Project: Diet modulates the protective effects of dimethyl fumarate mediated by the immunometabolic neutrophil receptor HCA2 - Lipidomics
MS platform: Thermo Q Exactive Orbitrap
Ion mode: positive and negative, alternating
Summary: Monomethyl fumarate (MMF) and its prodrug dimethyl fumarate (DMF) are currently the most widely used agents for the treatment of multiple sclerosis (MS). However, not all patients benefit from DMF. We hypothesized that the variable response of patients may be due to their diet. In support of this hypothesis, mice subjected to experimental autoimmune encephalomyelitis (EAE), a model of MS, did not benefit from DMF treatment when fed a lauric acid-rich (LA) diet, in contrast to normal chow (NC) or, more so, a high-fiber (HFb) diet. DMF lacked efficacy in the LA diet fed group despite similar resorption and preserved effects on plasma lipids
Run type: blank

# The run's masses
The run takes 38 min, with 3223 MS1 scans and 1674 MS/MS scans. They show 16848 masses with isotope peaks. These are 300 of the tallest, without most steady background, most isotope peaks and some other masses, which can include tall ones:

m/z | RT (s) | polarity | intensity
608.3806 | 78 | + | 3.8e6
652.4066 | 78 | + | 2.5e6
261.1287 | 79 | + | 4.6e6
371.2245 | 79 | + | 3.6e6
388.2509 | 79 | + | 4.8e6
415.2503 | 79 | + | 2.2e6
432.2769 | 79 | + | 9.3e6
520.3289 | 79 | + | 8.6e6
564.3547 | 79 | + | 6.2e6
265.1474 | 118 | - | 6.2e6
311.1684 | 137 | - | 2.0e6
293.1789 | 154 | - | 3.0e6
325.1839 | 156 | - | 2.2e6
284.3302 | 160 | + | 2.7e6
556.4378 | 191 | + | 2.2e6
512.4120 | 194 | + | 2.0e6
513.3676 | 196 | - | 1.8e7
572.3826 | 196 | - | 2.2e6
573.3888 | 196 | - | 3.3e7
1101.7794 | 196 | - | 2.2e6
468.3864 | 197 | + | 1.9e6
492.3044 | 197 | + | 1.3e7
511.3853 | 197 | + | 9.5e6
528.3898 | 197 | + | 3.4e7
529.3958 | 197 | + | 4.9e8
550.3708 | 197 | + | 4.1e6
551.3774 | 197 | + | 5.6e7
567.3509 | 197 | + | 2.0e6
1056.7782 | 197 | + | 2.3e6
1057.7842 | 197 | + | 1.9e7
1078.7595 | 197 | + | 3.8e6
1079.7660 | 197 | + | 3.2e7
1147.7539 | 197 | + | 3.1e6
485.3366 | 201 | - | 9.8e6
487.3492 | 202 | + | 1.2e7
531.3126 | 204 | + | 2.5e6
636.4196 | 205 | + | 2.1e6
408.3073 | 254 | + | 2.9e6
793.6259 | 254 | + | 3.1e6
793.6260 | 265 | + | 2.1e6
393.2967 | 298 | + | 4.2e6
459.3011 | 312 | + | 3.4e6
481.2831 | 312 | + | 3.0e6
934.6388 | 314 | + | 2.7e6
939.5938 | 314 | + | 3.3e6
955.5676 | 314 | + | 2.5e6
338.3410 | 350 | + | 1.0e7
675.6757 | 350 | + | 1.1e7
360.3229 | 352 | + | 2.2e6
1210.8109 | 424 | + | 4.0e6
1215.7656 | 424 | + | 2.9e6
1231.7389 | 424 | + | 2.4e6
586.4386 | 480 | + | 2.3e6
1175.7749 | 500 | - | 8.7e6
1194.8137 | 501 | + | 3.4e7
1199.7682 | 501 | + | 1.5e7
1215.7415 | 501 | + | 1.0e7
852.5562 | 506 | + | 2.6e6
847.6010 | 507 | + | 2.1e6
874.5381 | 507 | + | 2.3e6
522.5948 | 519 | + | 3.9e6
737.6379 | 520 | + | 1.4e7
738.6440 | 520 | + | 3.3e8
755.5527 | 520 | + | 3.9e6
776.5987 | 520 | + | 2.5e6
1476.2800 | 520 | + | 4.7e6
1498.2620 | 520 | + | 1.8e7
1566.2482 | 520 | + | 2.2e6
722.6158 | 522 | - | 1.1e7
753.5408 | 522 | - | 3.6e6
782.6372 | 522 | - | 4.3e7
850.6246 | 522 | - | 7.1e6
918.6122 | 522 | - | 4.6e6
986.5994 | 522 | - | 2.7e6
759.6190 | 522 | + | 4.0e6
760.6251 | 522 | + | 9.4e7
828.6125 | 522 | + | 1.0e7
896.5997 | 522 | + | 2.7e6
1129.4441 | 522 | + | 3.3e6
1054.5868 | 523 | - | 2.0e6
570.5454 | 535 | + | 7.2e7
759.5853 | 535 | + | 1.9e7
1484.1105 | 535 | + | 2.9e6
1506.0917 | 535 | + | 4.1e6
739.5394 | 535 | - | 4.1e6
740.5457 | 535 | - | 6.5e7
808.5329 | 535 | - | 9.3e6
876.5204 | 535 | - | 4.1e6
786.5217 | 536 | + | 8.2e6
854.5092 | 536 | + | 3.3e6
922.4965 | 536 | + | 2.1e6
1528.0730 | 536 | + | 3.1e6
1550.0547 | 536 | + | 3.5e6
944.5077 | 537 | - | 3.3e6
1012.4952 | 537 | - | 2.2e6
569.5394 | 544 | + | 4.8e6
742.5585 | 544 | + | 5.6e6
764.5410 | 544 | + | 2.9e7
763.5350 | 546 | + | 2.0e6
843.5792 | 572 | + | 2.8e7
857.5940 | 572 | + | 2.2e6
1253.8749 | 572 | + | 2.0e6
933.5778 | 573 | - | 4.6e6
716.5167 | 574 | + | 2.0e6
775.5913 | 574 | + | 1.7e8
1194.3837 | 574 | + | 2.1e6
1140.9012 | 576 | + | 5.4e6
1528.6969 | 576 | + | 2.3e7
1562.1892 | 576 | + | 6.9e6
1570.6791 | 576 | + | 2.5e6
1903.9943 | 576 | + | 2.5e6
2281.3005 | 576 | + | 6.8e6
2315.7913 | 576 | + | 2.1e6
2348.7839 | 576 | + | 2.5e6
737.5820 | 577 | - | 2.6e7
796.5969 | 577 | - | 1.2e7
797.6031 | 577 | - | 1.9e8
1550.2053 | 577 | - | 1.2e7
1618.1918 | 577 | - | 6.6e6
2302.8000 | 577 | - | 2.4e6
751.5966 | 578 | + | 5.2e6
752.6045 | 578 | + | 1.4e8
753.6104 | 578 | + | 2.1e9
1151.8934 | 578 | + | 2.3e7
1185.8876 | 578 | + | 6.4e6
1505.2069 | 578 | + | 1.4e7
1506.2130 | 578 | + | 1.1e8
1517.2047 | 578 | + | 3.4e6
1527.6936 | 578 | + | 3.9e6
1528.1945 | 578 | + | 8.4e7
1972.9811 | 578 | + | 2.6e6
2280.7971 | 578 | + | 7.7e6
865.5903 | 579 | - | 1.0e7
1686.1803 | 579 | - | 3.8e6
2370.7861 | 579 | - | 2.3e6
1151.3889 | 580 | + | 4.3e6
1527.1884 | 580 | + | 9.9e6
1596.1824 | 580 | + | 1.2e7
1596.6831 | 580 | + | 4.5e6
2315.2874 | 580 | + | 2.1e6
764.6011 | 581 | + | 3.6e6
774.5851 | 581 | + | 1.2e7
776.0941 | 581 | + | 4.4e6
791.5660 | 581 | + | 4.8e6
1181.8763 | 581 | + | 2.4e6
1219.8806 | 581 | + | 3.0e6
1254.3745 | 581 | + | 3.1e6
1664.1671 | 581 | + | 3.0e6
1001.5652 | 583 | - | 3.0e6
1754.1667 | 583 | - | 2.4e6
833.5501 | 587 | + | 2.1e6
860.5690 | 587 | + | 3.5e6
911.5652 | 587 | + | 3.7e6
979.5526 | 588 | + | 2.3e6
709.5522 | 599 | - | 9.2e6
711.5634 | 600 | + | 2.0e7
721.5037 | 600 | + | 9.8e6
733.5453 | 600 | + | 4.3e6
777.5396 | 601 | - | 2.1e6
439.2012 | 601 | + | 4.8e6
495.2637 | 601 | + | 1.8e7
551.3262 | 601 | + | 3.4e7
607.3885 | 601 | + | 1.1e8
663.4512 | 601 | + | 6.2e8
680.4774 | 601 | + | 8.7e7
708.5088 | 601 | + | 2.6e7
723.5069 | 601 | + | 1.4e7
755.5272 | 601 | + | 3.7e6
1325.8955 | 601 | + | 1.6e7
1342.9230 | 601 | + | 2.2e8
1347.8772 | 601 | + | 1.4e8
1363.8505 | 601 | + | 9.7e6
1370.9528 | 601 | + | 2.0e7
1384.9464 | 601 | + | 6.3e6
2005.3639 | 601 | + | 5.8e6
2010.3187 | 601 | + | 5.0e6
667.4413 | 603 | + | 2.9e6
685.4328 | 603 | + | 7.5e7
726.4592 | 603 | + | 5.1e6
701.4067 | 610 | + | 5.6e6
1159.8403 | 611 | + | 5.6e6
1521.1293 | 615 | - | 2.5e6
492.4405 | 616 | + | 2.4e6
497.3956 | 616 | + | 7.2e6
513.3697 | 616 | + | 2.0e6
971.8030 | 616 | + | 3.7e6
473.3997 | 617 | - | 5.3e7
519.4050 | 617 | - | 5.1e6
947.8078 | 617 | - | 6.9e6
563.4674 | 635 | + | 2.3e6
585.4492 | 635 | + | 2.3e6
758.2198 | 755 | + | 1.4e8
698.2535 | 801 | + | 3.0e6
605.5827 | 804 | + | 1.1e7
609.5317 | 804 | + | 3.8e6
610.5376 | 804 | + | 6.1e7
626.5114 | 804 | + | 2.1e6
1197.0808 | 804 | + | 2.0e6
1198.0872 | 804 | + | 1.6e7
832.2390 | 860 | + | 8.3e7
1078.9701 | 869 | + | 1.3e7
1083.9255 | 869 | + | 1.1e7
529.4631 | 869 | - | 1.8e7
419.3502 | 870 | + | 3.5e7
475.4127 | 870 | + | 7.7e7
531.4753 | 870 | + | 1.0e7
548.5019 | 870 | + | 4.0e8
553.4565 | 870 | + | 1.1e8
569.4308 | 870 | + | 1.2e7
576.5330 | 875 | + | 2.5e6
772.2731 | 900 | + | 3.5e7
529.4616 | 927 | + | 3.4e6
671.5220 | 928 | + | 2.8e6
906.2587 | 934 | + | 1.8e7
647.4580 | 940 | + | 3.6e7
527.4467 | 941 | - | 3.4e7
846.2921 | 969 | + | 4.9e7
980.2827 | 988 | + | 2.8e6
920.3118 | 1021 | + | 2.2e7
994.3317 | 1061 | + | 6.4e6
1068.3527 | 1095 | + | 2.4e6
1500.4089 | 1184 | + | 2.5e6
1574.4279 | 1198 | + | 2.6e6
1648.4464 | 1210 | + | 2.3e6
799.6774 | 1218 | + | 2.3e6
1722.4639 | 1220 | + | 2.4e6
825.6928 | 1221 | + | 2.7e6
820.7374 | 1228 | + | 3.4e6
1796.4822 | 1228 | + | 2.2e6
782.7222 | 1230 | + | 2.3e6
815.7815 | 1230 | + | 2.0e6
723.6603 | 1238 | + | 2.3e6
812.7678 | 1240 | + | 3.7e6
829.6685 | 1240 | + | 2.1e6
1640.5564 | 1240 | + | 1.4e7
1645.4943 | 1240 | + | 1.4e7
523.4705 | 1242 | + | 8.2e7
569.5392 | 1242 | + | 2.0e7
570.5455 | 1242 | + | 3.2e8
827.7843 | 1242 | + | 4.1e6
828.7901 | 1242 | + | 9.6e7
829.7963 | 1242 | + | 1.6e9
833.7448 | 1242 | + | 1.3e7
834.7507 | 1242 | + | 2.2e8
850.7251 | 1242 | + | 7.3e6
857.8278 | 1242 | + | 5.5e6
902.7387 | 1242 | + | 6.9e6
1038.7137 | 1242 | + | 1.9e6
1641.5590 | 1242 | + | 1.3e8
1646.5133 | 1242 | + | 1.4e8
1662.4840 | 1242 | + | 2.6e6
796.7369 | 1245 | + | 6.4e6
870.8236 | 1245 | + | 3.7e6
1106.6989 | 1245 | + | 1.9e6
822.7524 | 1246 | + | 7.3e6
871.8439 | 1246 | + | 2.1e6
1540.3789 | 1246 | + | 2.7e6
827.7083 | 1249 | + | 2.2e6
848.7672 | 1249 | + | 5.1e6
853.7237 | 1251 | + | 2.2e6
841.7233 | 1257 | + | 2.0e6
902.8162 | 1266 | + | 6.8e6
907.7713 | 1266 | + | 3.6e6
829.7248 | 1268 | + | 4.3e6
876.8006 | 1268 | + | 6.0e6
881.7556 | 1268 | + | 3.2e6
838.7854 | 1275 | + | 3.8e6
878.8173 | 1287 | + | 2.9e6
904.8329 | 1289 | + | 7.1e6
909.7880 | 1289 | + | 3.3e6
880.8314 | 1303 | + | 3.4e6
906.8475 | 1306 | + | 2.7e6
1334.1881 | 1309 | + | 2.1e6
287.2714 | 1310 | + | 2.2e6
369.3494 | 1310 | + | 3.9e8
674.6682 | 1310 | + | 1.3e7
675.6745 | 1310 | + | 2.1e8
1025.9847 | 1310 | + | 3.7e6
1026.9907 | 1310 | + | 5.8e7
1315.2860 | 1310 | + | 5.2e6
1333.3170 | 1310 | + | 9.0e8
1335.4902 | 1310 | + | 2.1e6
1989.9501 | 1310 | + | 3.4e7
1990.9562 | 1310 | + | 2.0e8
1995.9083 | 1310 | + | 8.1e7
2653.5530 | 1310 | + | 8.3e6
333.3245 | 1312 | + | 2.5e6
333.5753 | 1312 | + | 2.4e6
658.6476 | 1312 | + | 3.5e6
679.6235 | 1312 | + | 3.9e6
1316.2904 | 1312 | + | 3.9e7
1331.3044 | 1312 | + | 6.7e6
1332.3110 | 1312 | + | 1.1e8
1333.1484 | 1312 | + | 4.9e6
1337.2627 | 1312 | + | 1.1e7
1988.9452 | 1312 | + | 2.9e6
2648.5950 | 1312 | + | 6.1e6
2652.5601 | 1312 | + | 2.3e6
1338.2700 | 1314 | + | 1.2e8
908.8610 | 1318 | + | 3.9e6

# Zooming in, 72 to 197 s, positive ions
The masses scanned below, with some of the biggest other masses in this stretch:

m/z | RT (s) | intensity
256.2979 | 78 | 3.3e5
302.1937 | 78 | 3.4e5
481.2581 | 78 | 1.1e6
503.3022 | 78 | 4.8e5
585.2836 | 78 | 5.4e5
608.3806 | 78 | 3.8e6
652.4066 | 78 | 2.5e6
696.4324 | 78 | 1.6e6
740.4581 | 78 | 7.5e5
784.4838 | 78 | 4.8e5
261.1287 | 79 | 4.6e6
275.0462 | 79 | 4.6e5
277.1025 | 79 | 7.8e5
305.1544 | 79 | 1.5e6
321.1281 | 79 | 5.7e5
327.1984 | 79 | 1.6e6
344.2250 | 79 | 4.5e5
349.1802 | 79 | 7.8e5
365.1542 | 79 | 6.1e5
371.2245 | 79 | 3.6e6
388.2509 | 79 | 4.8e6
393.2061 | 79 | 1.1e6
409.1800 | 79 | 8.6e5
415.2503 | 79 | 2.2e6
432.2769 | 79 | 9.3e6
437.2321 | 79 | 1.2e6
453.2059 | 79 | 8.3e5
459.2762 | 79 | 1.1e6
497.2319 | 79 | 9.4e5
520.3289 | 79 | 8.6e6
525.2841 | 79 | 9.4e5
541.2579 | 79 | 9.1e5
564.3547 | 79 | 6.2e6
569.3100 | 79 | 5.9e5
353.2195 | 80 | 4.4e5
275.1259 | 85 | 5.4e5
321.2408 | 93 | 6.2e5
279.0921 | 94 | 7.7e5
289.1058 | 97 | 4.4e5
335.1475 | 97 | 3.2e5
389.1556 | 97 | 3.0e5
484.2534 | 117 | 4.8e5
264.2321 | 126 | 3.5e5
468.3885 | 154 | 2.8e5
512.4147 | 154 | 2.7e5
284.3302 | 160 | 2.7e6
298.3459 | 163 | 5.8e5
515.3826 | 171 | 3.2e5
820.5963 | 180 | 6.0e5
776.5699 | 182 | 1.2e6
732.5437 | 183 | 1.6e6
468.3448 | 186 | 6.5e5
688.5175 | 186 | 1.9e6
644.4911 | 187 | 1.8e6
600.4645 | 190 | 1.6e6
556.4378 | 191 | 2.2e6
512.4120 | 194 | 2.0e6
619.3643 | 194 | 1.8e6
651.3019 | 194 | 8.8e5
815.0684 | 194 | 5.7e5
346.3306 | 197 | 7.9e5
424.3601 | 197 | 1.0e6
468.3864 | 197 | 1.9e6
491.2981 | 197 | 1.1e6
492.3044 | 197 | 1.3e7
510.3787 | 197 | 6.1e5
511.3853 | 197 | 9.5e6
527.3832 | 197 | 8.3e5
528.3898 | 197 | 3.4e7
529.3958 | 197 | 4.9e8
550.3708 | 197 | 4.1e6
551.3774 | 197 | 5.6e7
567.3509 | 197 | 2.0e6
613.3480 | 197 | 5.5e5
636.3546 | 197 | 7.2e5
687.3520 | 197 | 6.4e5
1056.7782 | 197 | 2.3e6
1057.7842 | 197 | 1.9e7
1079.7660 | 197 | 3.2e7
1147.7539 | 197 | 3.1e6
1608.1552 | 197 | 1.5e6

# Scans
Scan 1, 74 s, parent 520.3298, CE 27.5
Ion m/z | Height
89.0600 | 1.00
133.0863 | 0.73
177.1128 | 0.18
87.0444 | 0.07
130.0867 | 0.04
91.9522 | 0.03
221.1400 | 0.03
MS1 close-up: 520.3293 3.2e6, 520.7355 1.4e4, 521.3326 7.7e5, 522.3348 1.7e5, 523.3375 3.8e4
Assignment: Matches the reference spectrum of undecaethylene glycol. Formula C22H46O12, ion [M+NH4]+, structure OCCOCCOCCOCCOCCOCCOCCOCCOCCOCCOCCO. Belongs to Organooxygen compounds.
Annotated peaks:
87.0444 C4H7O2+
89.0600 C4H9O2+ (piece *CCOCCO)
133.0863 C6H13O3+ (piece *CCOCCOCCO)
177.1128 C8H17O4+ (piece *CCOCCOCCOCCO)
221.1400 C10H21O5+ (piece *CCOCCOCCOCCOCCO)

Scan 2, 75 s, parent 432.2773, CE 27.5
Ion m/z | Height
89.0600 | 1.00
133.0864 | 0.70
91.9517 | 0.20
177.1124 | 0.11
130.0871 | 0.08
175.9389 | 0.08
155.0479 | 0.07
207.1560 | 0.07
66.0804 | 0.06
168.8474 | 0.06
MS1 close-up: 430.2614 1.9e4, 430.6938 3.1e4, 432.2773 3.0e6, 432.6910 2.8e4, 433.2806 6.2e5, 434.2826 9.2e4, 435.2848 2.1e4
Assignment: [M+NH4]+ of C18H38O10, probably Nonaethylene glycol, OCCOCCOCCOCCOCCOCCOCCOCCOCCO. Estimated probability 0.84. Class: Organooxygen compounds.
Annotated peaks:
89.0600 C4H9O2+ (piece *CCOCCO)
133.0864 C6H13O3+ (piece *CCOCCOCCO)
177.1124 C8H17O4+ (piece *CCOCCOCCOCCO)
Candidates for C18H38O10 [M+NH4]+, with the chance of each:
Nonaethylene glycol, OCCOCCOCCOCCOCCOCCOCCOCCOCCO 0.84
something else 0.16

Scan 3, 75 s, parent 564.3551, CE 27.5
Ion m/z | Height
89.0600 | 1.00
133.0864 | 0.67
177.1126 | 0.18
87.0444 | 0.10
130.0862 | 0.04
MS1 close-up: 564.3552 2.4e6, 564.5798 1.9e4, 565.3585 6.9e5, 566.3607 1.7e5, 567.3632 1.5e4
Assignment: C24H50O13, [M+NH4]+: dodecaethylene glycol or an isomer (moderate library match). OCCOCCOCCOCCOCCOCCOCCOCCOCCOCCOCCOCCO. Belongs to Organic oxygen compounds / Organooxygen compounds.
Annotated peaks:
87.0444 C4H7O2+
89.0600 C4H9O2+
133.0864 C6H13O3+
177.1126 C8H17O4+

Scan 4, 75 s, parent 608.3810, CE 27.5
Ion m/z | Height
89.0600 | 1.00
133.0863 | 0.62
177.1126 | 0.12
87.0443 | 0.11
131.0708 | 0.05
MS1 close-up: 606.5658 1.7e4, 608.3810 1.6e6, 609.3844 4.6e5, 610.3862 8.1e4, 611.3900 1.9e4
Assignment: Tentative: HO-PEG13-OH (C26H54O14, [M+NH4]+), C(COCCOCCOCCOCCOCCOCCOCCOCCOCCOCCO)OCCOCCO, or a close isomer.
Annotated peaks:
87.0443 C4H7O2+
89.0600 C4H9O2+
133.0863 C6H13O3+
177.1126 C8H17O4+

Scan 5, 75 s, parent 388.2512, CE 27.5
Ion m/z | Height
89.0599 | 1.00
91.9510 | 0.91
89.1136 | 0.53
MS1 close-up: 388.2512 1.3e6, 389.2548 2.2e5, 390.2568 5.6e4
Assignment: Tentative composition C16H38NO9+. Another ion of the same compound would help confirm this.

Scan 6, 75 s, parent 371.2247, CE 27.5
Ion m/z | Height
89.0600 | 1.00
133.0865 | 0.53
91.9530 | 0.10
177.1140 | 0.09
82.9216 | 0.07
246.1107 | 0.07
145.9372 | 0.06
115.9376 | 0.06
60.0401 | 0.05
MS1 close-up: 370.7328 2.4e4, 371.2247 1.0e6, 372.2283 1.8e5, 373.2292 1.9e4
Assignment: Appears at about the same time as scan 5, and the two masses fit one molecule, C16H34O9, as [M+NH4]+ there and [M+H]+ here. [M+H]+ of C16H34O9, probably Octaethylene glycol, OCCOCCOCCOCCOCCOCCOCCOCCO. Estimated probability 0.89. Class: Organooxygen compounds.
Annotated peaks:
89.0600 C4H9O2+ (piece *CCOCCO)
133.0865 C6H13O3+ (piece *CCOCCOCCO)
177.1140 C8H17O4+ (piece *CCOCCOCCOCCO)
Candidates for C16H34O9 [M+H]+, with the chance of each:
Octaethylene glycol, OCCOCCOCCOCCOCCOCCOCCOCCO 0.89
something else 0.11

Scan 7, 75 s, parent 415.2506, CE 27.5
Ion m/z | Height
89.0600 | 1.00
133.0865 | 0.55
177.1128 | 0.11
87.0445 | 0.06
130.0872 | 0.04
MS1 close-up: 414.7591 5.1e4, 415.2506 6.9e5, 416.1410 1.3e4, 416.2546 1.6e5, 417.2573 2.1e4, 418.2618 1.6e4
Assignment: Comes out with scan 2, and the two masses fit one molecule, C18H38O10, as [M+NH4]+ there and [M+H]+ here. C18H38O10, seen as [M+H]+; assigned to Nonaethylene glycol, OCCOCCOCCOCCOCCOCCOCCOCCOCCO. Estimated probability 0.92. Class: Organooxygen compounds.
Annotated peaks:
87.0445 C4H7O2+
89.0600 C4H9O2+ (piece *CCOCCO)
133.0865 C6H13O3+ (piece *CCOCCOCCO)
177.1128 C8H17O4+ (piece *CCOCCOCCOCCO)
Candidates for C18H38O10 [M+H]+, with the chance of each:
Nonaethylene glycol, OCCOCCOCCOCCOCCOCCOCCOCCOCCO 0.92
something else 0.08

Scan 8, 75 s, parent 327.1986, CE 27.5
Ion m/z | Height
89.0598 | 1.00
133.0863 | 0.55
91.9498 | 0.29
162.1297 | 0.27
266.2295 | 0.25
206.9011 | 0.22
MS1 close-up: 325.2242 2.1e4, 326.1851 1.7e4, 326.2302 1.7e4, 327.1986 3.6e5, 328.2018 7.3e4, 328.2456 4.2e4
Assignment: Tentatively Dodecylbenzenesulfonic acid, CCCCCCCCCCCCc1ccc(S(=O)(=O)O)cc1 or a related isomer (C18H30O3S, [M+H]+). Estimated probability 0.61. Class: Benzene and substituted derivatives.

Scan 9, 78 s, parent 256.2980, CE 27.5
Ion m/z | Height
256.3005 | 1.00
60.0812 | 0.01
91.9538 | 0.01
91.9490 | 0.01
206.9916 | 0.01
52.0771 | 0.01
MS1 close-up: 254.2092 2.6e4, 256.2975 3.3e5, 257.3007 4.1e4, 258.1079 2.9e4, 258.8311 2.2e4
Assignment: The ion is C17H38N+. A better scan would help confirm this.

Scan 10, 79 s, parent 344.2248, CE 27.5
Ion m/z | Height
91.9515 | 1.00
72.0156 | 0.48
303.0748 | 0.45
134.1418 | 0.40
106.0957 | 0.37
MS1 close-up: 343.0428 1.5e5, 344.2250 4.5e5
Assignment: Tentative composition C18H34NO3S+. Another ion of the same compound would help confirm this. Much of the strong signal is not assigned to this ion.

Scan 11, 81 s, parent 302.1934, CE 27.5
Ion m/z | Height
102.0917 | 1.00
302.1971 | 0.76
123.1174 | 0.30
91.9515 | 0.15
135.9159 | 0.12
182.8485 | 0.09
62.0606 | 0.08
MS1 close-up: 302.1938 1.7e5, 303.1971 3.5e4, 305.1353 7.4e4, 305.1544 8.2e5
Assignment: [M+H]+ of C15H27NO5; best candidate, uncertain: CC1(C)CC(OC(=O)CCC(=O)O)CC(C)(C)N1CCO. Estimated probability 0.70.
Annotated peaks:
62.0606 C2H8NO+
102.0917 C5H12NO+
123.1174 C9H15+
302.1971 C15H28NO5+ precursor
Candidates for C15H27NO5 [M+H]+, with the chance of each:
CC1(C)CC(OC(=O)CCC(=O)O)CC(C)(C)N1CCO 0.70
something else 0.30

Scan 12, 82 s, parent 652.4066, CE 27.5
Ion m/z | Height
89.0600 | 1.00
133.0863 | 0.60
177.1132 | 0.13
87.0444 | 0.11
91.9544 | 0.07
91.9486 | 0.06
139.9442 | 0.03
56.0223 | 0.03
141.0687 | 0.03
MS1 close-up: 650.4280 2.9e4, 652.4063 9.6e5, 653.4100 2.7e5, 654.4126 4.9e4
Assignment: [M+NH4]+ of C28H58O15, probably HO-PEG14-OH, OCCOCCOCCOCCOCCOCCOCCOCCOCCOCCOCCOCCOCCOCCO. Estimated probability 0.85. Class: Organooxygen compounds.
Annotated peaks:
87.0444 C4H7O2+
89.0600 C4H9O2+ (piece *CCOCCO)
133.0863 C6H13O3+ (piece *CCOCCOCCO)
177.1132 C8H17O4+ (piece *CCOCCOCCOCCO)
Candidates for C28H58O15 [M+NH4]+, with the chance of each:
HO-PEG14-OH, OCCOCCOCCOCCOCCOCCOCCOCCOCCOCCOCCOCCOCCOCCO 0.85
something else 0.15

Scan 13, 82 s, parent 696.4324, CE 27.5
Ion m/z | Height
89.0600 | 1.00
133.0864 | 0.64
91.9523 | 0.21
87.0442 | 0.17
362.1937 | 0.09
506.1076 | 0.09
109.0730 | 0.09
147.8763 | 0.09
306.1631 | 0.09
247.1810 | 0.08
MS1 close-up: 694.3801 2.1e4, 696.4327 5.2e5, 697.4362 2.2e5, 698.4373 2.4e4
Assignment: [M+NH4]+ of C30H62O16, probably HO-PEG15-OH, OCCOCCOCCOCCOCCOCCOCCOCCOCCOCCOCCOCCOCCOCCOCCO. Estimated probability 0.85. Class: Organooxygen compounds.
Annotated peaks:
87.0442 C4H7O2+
89.0600 C4H9O2+ (piece *CCOCCO)
133.0864 C6H13O3+ (piece *CCOCCOCCO)
Candidates for C30H62O16 [M+NH4]+, with the chance of each:
HO-PEG15-OH, OCCOCCOCCOCCOCCOCCOCCOCCOCCOCCOCCOCCOCCOCCOCCO 0.85
something else 0.15

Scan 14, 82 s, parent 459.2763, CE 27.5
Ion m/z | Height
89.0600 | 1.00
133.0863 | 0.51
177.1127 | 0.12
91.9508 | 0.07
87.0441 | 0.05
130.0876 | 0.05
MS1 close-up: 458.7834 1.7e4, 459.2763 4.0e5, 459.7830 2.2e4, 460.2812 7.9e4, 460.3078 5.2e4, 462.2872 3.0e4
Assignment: C20H42O11, seen as [M+H]+; assigned to decaethylene glycol, OCCOCCOCCOCCOCCOCCOCCOCCOCCOCCO. Estimated probability 0.90. Class: Organooxygen compounds.
Annotated peaks:
87.0441 C4H7O2+
89.0600 C4H9O2+ (piece *CCOCCO)
133.0863 C6H13O3+ (piece *CCOCCOCCO)
177.1127 C8H17O4+ (piece *CCOCCOCCOCCO)
Candidates for C20H42O11 [M+H]+, with the chance of each:
decaethylene glycol, OCCOCCOCCOCCOCCOCCOCCOCCOCCOCCO 0.90
something else 0.10

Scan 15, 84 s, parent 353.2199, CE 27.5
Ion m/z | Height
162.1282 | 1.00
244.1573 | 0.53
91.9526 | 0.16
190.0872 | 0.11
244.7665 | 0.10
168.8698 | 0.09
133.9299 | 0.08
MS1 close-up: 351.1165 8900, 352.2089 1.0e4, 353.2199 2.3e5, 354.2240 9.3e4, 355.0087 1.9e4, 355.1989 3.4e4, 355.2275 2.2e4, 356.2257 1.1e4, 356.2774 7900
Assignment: The ion is C22H29N2O2+. A better scan would help confirm this. Estimated probability 0.92.
Annotated peaks:
162.1282 C11H16N+
190.0872 C11H12NO2+

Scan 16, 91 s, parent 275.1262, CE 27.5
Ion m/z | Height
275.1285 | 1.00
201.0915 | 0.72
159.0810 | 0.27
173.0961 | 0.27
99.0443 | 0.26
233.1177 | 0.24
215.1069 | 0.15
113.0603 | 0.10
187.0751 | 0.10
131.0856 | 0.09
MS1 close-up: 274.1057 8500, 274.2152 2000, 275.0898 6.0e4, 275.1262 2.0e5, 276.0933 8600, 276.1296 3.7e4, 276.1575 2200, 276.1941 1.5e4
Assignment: Tentative composition C16H19O4+. Estimated probability 0.82.
Annotated peaks:
99.0443 C5H7O2+
113.0603 C6H9O2+
131.0856 C10H11+
159.0810 C11H11O+
173.0961 C12H13O+
187.0751 C12H11O2+ (C4H8O2 lost)
201.0915 C13H13O2+ (C3H6O2 lost)
215.1069 C14H15O2+ (C2H4O2 lost)
233.1177 C14H17O3+ (C2H2O lost)
275.1285 C16H19O4+ precursor

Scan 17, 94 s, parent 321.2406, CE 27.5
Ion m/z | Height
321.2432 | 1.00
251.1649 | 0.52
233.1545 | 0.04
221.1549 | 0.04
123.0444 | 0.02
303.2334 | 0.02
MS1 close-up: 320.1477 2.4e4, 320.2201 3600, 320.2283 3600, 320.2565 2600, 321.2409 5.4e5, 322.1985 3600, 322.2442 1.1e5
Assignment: Tentative composition C20H33O3+. Estimated probability 0.80.
Annotated peaks:
123.0444 C7H7O2+
221.1549 C14H21O2+
233.1545 C15H21O2+ (C5H12O lost)
251.1649 C15H23O3+ (C5H10 lost)
321.2432 C20H33O3+ precursor

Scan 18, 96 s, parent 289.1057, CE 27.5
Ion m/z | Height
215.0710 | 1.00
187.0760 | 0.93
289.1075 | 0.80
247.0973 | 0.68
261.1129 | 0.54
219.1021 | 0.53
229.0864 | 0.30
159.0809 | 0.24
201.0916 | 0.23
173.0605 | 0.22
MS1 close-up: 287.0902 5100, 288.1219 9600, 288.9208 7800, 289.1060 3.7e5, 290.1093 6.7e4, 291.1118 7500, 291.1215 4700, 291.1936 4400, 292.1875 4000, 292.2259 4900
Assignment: Tentative composition C16H17O5+. Estimated probability 0.78.
Annotated peaks:
159.0809 C11H11O+
173.0605 C11H9O2+
187.0760 C12H11O2+
201.0916 C13H13O2+ (C3H4O3 lost)
215.0710 C13H11O3+ (C3H6O2 lost)
219.1021 C13H15O3+ (C3H2O2 lost)
229.0864 C14H13O3+ (C2H4O2 lost)
247.0973 C14H15O4+ (C2H2O lost)
261.1129 C15H17O4+ (CO lost)
289.1075 C16H17O5+ precursor

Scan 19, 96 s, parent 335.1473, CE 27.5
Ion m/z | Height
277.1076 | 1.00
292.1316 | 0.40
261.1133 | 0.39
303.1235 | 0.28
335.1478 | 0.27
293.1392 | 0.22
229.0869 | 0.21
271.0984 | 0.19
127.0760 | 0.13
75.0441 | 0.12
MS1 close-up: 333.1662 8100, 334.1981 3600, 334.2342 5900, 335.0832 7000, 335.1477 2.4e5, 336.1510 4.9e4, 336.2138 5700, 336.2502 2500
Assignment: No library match. Candidate ion formulas, none certain: C18H23O6+ 0.57. The first would be C18H22O6 as [M+H]+. If C18H23O6+: fragment formulas: 303.1235 C17H19O5+, 293.1392 C16H21O5+, 277.1076 C15H17O5+, 271.0984 C16H15O4+, 261.1133 C15H17O4+, 229.0869 C14H13O3+, 127.0760 C7H11O2+, 75.0441 C3H7O2+. Mass differences fit CH4O to 303.1235, C2H2O to 293.1392.

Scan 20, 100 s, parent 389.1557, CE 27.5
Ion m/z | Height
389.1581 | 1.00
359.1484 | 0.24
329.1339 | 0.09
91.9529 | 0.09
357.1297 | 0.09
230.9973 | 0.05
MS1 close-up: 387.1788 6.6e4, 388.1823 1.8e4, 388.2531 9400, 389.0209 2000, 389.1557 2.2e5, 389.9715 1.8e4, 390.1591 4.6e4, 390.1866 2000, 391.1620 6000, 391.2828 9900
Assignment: Tentative composition C19H26NaO7+. A better scan would help confirm this. Estimated probability 0.76.
Annotated peaks:
357.1297 C18H22NaO6+ (CH4O lost)
359.1484 C18H24NaO6+ (CH2O lost)
389.1581 C19H26NaO7+ precursor

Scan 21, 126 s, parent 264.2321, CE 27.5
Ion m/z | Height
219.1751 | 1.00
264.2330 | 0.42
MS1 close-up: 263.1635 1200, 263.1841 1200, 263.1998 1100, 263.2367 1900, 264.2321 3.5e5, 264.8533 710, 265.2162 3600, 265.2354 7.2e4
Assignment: The ion is C17H30NO+. Estimated probability 0.94.
Annotated peaks:
219.1751 C15H23O+ (C2H7N lost)
264.2330 C17H30NO+ precursor

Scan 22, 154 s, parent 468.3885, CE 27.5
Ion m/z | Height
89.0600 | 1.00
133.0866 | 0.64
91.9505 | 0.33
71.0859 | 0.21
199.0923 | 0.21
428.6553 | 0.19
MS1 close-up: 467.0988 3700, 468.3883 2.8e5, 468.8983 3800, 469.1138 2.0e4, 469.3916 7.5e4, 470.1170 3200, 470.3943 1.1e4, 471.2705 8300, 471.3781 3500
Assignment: Tentatively Hexaethylene glycol monododecyl ether, CCCCCCCCCCCCOCCOCCOCCOCCOCCOCCO or a related isomer (C24H50O7, [M+NH4]+). Estimated probability 0.52. Class: Organooxygen compounds.
Annotated peaks:
71.0859 C5H11+
Candidates for C24H50O7 [M+NH4]+, with the chance of each:
Hexaethylene glycol monododecyl ether, CCCCCCCCCCCCOCCOCCOCCOCCOCCOCCO 0.45
something else 0.55

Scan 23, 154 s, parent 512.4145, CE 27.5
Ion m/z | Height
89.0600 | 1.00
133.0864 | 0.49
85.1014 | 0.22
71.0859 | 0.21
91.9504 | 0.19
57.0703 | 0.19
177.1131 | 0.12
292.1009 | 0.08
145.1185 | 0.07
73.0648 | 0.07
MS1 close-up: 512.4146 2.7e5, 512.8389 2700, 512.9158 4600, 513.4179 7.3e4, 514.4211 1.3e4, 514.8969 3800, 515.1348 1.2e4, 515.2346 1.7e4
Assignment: Tentatively Dodecylheptaglycol, CCCCCCCCCCCCOCCOCCOCCOCCOCCOCCOCCO or a related isomer (C26H54O8, [M+NH4]+). Estimated probability 0.52. Class: Organooxygen compounds.
Annotated peaks:
57.0703 C4H9+
71.0859 C5H11+
73.0648 C4H9O+
85.1014 C6H13+
89.0600 C4H9O2+
133.0864 C6H13O3+
177.1131 C8H17O4+
Candidates for C26H54O8 [M+NH4]+, with the chance of each:
Dodecylheptaglycol, CCCCCCCCCCCCOCCOCCOCCOCCOCCOCCOCCO 0.32
something else 0.68

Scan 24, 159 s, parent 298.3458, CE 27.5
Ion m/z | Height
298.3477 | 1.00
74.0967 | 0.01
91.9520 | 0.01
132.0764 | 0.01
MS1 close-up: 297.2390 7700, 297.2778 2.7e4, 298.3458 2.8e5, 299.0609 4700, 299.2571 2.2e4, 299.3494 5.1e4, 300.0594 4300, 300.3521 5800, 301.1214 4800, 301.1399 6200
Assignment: The ion is C20H44N+.

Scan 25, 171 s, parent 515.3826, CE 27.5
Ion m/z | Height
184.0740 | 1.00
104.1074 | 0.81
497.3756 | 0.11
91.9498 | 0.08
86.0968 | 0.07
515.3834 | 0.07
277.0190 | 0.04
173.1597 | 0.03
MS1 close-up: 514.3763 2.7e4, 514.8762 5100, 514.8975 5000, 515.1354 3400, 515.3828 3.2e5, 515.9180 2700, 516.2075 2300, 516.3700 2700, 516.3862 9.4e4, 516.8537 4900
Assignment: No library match. Candidate ion formulas, none certain: C31H51N2O4+ 0.56; C29H52N2NaO4+ 0.23. The first would be C31H50N2O4 as [M+H]+. If C31H51N2O4+: fragment formulas: 497.3756 C31H49N2O3+, 104.1074 C5H14NO+, 86.0968 C5H12N+. Mass differences fit H2O to 497.3756.

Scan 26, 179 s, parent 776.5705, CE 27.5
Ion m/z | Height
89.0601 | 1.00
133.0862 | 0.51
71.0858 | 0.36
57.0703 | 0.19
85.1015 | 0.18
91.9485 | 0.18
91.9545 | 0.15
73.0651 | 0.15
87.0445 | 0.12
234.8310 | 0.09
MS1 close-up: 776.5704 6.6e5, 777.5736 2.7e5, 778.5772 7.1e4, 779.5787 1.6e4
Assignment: C38H82NO14+; most likely C38H78O14 as [M+NH4]+. No structure assigned. Estimated probability 0.89. Class: Organooxygen compounds.
Annotated peaks:
57.0703 C4H9+
71.0858 C5H11+
73.0651 C4H9O+
85.1015 C6H13+
87.0445 C4H7O2+
89.0601 C4H9O2+
133.0862 C6H13O3+
Candidates for C38H78O14 [M+NH4]+, with the chance of each:
CCCCCCCCCCCCOCCOCCOCCOCCOCCOCCOCCOCCOCCOCCOCCOCCOCCO 0.47
something else 0.53

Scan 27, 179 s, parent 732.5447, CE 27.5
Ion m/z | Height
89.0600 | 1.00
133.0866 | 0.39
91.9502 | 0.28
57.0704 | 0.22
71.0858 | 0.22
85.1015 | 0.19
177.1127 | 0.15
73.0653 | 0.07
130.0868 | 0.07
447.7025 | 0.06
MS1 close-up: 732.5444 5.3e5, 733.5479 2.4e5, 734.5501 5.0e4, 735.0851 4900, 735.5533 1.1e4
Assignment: Tentatively CCCCCCCCCCCCOCCOCCOCCOCCOCCOCCOCCOCCOCCOCCOCCOCCO or a related isomer (C36H74O13, [M+NH4]+). Estimated probability 0.54. Class: Organooxygen compounds.
Annotated peaks:
57.0704 C4H9+
71.0858 C5H11+
73.0653 C4H9O+
85.1015 C6H13+
89.0600 C4H9O2+
133.0866 C6H13O3+
177.1127 C8H17O4+

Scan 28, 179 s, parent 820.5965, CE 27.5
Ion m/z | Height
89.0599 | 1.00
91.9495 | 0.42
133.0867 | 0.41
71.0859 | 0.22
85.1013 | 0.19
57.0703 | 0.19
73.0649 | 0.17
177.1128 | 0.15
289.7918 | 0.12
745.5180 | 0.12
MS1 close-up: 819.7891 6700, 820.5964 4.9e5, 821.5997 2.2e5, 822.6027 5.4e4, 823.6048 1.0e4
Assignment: C40H86NO15+; most likely C40H82O15 as [M+NH4]+. No structure assigned. Estimated probability 0.83.
Annotated peaks:
57.0703 C4H9+
71.0859 C5H11+
73.0649 C4H9O+
85.1013 C6H13+
89.0599 C4H9O2+
133.0867 C6H13O3+
177.1128 C8H17O4+

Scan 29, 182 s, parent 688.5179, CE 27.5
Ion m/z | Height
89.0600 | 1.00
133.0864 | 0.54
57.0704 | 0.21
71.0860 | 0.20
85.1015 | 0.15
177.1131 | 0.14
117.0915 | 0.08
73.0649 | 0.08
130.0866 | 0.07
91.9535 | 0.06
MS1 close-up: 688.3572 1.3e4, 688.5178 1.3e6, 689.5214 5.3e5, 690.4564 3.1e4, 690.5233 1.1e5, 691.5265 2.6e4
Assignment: Tentatively CCCCCCCCCCCCOCCOCCOCCOCCOCCOCCOCCOCCOCCOCCOCCO or a related isomer (C34H70O12, [M+NH4]+). Estimated probability 0.57. Class: Organooxygen compounds.
Annotated peaks:
57.0704 C4H9+
71.0860 C5H11+
73.0649 C4H9O+
85.1015 C6H13+
89.0600 C4H9O2+
117.0915 C6H13O2+
133.0864 C6H13O3+
177.1131 C8H17O4+

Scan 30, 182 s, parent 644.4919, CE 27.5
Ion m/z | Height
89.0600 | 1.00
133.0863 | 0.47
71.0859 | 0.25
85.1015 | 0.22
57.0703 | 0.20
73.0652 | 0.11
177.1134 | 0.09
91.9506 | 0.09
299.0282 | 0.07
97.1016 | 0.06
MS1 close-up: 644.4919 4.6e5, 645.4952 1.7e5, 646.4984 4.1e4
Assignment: Tentatively CCCCCCCCCCCCOCCOCCOCCOCCOCCOCCOCCOCCOCCOCCO or a related isomer (C32H66O11, [M+NH4]+). Estimated probability 0.52. Class: Organooxygen compounds.
Annotated peaks:
57.0703 C4H9+
71.0859 C5H11+
73.0652 C4H9O+
85.1015 C6H13+
89.0600 C4H9O2+
97.1016 C7H13+
133.0863 C6H13O3+
177.1134 C8H17O4+

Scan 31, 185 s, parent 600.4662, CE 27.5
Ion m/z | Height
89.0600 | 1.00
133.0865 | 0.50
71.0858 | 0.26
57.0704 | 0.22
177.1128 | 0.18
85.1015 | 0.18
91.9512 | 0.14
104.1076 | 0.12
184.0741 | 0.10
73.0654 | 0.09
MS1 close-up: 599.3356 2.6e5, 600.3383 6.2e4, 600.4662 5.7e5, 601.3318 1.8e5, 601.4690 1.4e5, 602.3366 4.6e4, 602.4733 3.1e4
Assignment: The ion is C30H66NO10+. Estimated probability 1.00. Class: Organooxygen compounds.
Annotated peaks:
57.0704 C4H9+
71.0858 C5H11+
73.0654 C4H9O+
85.1015 C6H13+
89.0600 C4H9O2+
133.0865 C6H13O3+
177.1128 C8H17O4+

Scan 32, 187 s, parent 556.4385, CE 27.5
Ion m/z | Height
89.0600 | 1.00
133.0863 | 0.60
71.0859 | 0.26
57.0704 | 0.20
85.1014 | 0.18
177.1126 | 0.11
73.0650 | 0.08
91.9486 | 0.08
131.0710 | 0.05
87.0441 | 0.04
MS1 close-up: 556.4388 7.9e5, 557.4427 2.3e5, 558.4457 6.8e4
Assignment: Likely Octaethylene glycol monododecyl ether, CCCCCCCCCCCCOCCOCCOCCOCCOCCOCCOCCOCCO or a close isomer (C28H58O9, [M+NH4]+). Estimated probability 0.74. Class: Organooxygen compounds.
Annotated peaks:
57.0704 C4H9+
71.0859 C5H11+
73.0650 C4H9O+
85.1014 C6H13+
87.0441 C4H7O2+
89.0600 C4H9O2+
131.0710 C6H11O3+
133.0863 C6H13O3+
177.1126 C8H17O4+

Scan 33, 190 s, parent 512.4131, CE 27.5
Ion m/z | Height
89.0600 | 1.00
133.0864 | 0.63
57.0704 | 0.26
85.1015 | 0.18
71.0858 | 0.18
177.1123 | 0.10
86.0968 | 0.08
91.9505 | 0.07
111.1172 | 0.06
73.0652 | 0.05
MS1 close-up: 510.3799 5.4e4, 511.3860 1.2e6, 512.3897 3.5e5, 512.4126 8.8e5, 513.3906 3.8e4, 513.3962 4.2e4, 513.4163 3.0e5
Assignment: Tentatively Dodecylheptaglycol, CCCCCCCCCCCCOCCOCCOCCOCCOCCOCCOCCO or a related isomer (C26H54O8, [M+NH4]+). Estimated probability 0.52. Class: Organooxygen compounds.
Annotated peaks:
57.0704 C4H9+
71.0858 C5H11+
73.0652 C4H9O+
85.1015 C6H13+
89.0600 C4H9O2+
111.1172 C8H15+
133.0864 C6H13O3+
177.1123 C8H17O4+
Candidates for C26H54O8 [M+NH4]+, with the chance of each:
Dodecylheptaglycol, CCCCCCCCCCCCOCCOCCOCCOCCOCCOCCOCCO 0.43
something else 0.57

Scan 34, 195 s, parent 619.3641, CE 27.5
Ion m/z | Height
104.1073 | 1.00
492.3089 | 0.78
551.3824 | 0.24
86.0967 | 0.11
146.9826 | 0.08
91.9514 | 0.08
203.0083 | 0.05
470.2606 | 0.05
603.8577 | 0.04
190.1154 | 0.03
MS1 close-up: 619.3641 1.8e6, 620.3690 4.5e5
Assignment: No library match. Formula: undetermined.

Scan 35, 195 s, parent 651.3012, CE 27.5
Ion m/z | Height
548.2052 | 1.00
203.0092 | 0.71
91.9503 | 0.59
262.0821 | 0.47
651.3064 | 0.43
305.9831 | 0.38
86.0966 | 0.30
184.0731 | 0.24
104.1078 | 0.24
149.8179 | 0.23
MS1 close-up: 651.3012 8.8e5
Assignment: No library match. Formula: undetermined.

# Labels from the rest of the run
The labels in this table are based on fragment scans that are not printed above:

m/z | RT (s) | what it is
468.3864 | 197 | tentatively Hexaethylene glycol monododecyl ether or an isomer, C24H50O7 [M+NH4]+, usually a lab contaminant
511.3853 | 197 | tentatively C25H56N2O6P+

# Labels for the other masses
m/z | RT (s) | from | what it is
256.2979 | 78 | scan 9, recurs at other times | probably C17H38N+ (perhaps background, or a peak's tail)
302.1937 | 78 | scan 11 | tentatively CC1(C)CC(OC(=O)CCC(=O)O)CC(C)(C)N1CCO, C15H27NO5 [M+H]+, usually a lab contaminant
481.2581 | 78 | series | probably an ethoxylated polymer, in a series 44.026 Da apart in neutral mass
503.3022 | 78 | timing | probably [M+H]+ of the molecule that gives 520.3289 (putatively undecaethylene glycol), usually a lab contaminant
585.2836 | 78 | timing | probably [M+K]+ of the molecule that gives 564.3547 (tentatively dodecaethylene glycol or an isomer), usually a lab contaminant
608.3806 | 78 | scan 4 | tentatively HO-PEG13-OH or an isomer, C26H54O14 [M+NH4]+, usually a lab contaminant
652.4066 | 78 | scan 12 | likely HO-PEG14-OH, C28H58O15 [M+NH4]+, usually a lab contaminant
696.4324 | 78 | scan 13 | likely HO-PEG15-OH, C30H62O16 [M+NH4]+, usually a lab contaminant
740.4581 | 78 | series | probably an ethoxylated polymer, in a series 44.026 Da apart in neutral mass
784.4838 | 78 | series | probably an ethoxylated polymer, in a series 44.026 Da apart in neutral mass
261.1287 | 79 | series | probably an ethoxylated polymer, in a series 44.026 Da apart in neutral mass
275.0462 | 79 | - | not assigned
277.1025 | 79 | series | probably an ethoxylated polymer, in a series 44.026 Da apart in neutral mass
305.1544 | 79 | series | probably an ethoxylated polymer, in a series 44.026 Da apart in neutral mass
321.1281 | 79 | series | probably an ethoxylated polymer, in a series 44.026 Da apart in neutral mass
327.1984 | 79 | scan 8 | tentatively Dodecylbenzenesulfonic acid or an isomer, C18H30O3S [M+H]+, usually a lab contaminant
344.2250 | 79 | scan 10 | tentatively C18H34NO3S+ (the spectrum may be mixed)
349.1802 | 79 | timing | probably [M+Na]+ of the molecule that gives 327.1984 (tentatively Dodecylbenzenesulfonic acid or an isomer), usually a lab contaminant
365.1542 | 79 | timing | probably [M+K]+ of the molecule that gives 327.1984 (tentatively Dodecylbenzenesulfonic acid or an isomer), usually a lab contaminant
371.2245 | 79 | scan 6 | likely Octaethylene glycol, C16H34O9 [M+H]+, usually a lab contaminant
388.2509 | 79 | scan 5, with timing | probably [M+NH4]+ of the molecule that gives 371.2245 (likely Octaethylene glycol), usually a lab contaminant
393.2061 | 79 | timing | probably [M+Na]+ of the molecule that gives 371.2245 (likely Octaethylene glycol), usually a lab contaminant
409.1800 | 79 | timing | probably [M+K]+ of the molecule that gives 371.2245 (likely Octaethylene glycol), usually a lab contaminant
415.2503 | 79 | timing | probably [M+H]+ of the molecule that gives 432.2769 (likely Nonaethylene glycol), usually a lab contaminant
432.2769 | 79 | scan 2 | likely Nonaethylene glycol, C18H38O10 [M+NH4]+, usually a lab contaminant
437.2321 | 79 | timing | probably [M+Na]+ of the molecule that gives 432.2769 (likely Nonaethylene glycol), usually a lab contaminant
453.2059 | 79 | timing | probably [M+K]+ of the molecule that gives 432.2769 (likely Nonaethylene glycol), usually a lab contaminant
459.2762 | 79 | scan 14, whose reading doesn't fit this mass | probably an ethoxylated polymer, in a series 44.026 Da apart in neutral mass
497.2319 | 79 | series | probably an ethoxylated polymer, in a series 44.026 Da apart in neutral mass
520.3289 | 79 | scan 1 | putatively undecaethylene glycol, C22H46O12 [M+NH4]+, usually a lab contaminant
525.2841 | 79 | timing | probably [M+Na]+ of the molecule that gives 520.3289 (putatively undecaethylene glycol), usually a lab contaminant
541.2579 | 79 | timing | probably [M+K]+ of the molecule that gives 520.3289 (putatively undecaethylene glycol), usually a lab contaminant
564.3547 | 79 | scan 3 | tentatively dodecaethylene glycol or an isomer, C24H50O13 [M+NH4]+, usually a lab contaminant
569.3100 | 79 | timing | probably [M+Na]+ of the molecule that gives 564.3547 (tentatively dodecaethylene glycol or an isomer), usually a lab contaminant
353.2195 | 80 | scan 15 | probably C22H29N2O2+
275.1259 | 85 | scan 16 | tentatively C16H19O4+
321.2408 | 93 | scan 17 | tentatively C20H33O3+
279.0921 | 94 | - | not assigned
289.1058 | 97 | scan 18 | tentatively C16H17O5+
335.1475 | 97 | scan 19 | not assigned
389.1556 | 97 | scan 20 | tentatively C19H26NaO7+
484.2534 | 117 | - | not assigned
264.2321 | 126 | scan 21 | C17H30NO+
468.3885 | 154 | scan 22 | tentatively Hexaethylene glycol monododecyl ether or an isomer, C24H50O7 [M+NH4]+, usually a lab contaminant
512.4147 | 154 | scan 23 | tentatively Dodecylheptaglycol or an isomer, C26H54O8 [M+NH4]+, usually a lab contaminant
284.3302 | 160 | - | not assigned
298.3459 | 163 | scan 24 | probably C20H44N+
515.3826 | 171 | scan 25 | not assigned
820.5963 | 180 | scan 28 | probably C40H82O15 [M+NH4]+, in a PEG-type series, so probably a contaminant
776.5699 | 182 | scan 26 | probably C38H78O14 [M+NH4]+, in a PEG-type series, so probably a contaminant
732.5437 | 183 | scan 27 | tentatively CCCCCCCCCCCCOCCOCCOCCOCCOCCOCCOCCOCCOCCOCCOCCOCCO or an isomer, C36H74O13 [M+NH4]+, usually a lab contaminant
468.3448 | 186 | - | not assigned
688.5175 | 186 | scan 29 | tentatively CCCCCCCCCCCCOCCOCCOCCOCCOCCOCCOCCOCCOCCOCCOCCO or an isomer, C34H70O12 [M+NH4]+, usually a lab contaminant
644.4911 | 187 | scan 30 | tentatively CCCCCCCCCCCCOCCOCCOCCOCCOCCOCCOCCOCCOCCOCCO or an isomer, C32H66O11 [M+NH4]+, usually a lab contaminant
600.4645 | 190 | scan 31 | C30H66NO10+, in a PEG-type series, so probably a contaminant
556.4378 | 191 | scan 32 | likely Octaethylene glycol monododecyl ether or an isomer, C28H58O9 [M+NH4]+, usually a lab contaminant
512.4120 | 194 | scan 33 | tentatively Dodecylheptaglycol or an isomer, C26H54O8 [M+NH4]+, usually a lab contaminant
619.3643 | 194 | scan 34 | not assigned
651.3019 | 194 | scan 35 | not assigned
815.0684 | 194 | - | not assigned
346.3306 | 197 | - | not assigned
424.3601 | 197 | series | probably an ethoxylated polymer, in a series 44.026 Da apart in neutral mass
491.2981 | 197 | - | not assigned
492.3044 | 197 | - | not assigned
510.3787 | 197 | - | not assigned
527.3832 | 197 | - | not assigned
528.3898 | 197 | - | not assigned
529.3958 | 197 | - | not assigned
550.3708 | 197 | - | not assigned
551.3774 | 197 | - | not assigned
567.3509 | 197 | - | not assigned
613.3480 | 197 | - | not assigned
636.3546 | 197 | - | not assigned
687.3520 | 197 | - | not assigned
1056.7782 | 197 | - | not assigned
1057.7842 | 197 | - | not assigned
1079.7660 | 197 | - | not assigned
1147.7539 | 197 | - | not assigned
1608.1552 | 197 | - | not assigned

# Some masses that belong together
- At 79 s, 4 masses probably come from one molecule, likely Nonaethylene glycol (C18H38O10), usually a lab contaminant: 432.2769 [M+NH4]+, 415.2503 [M+H]+, 437.2321 [M+Na]+ and 453.2059 [M+K]+.
- At 79 s, 4 masses probably come from one molecule, putatively undecaethylene glycol (C22H46O12), usually a lab contaminant: 520.3289 [M+NH4]+, 503.3022 [M+H]+, 525.2841 [M+Na]+ and 541.2579 [M+K]+.
- At 79 s, 4 masses probably come from one molecule, likely Octaethylene glycol (C16H34O9), usually a lab contaminant: 371.2245 [M+H]+, 393.2061 [M+Na]+, 388.2509 [M+NH4]+ and 409.1800 [M+K]+.
- At 79 s, 3 masses probably come from one molecule, tentatively dodecaethylene glycol or an isomer (C24H50O13), usually a lab contaminant: 564.3547 [M+NH4]+, 569.3100 [M+Na]+ and 585.2836 [M+K]+.
- At 79 s, 3 masses probably come from one molecule, tentatively Dodecylbenzenesulfonic acid or an isomer (C18H30O3S), usually a lab contaminant: 327.1984 [M+H]+, 349.1802 [M+Na]+ and 365.1542 [M+K]+.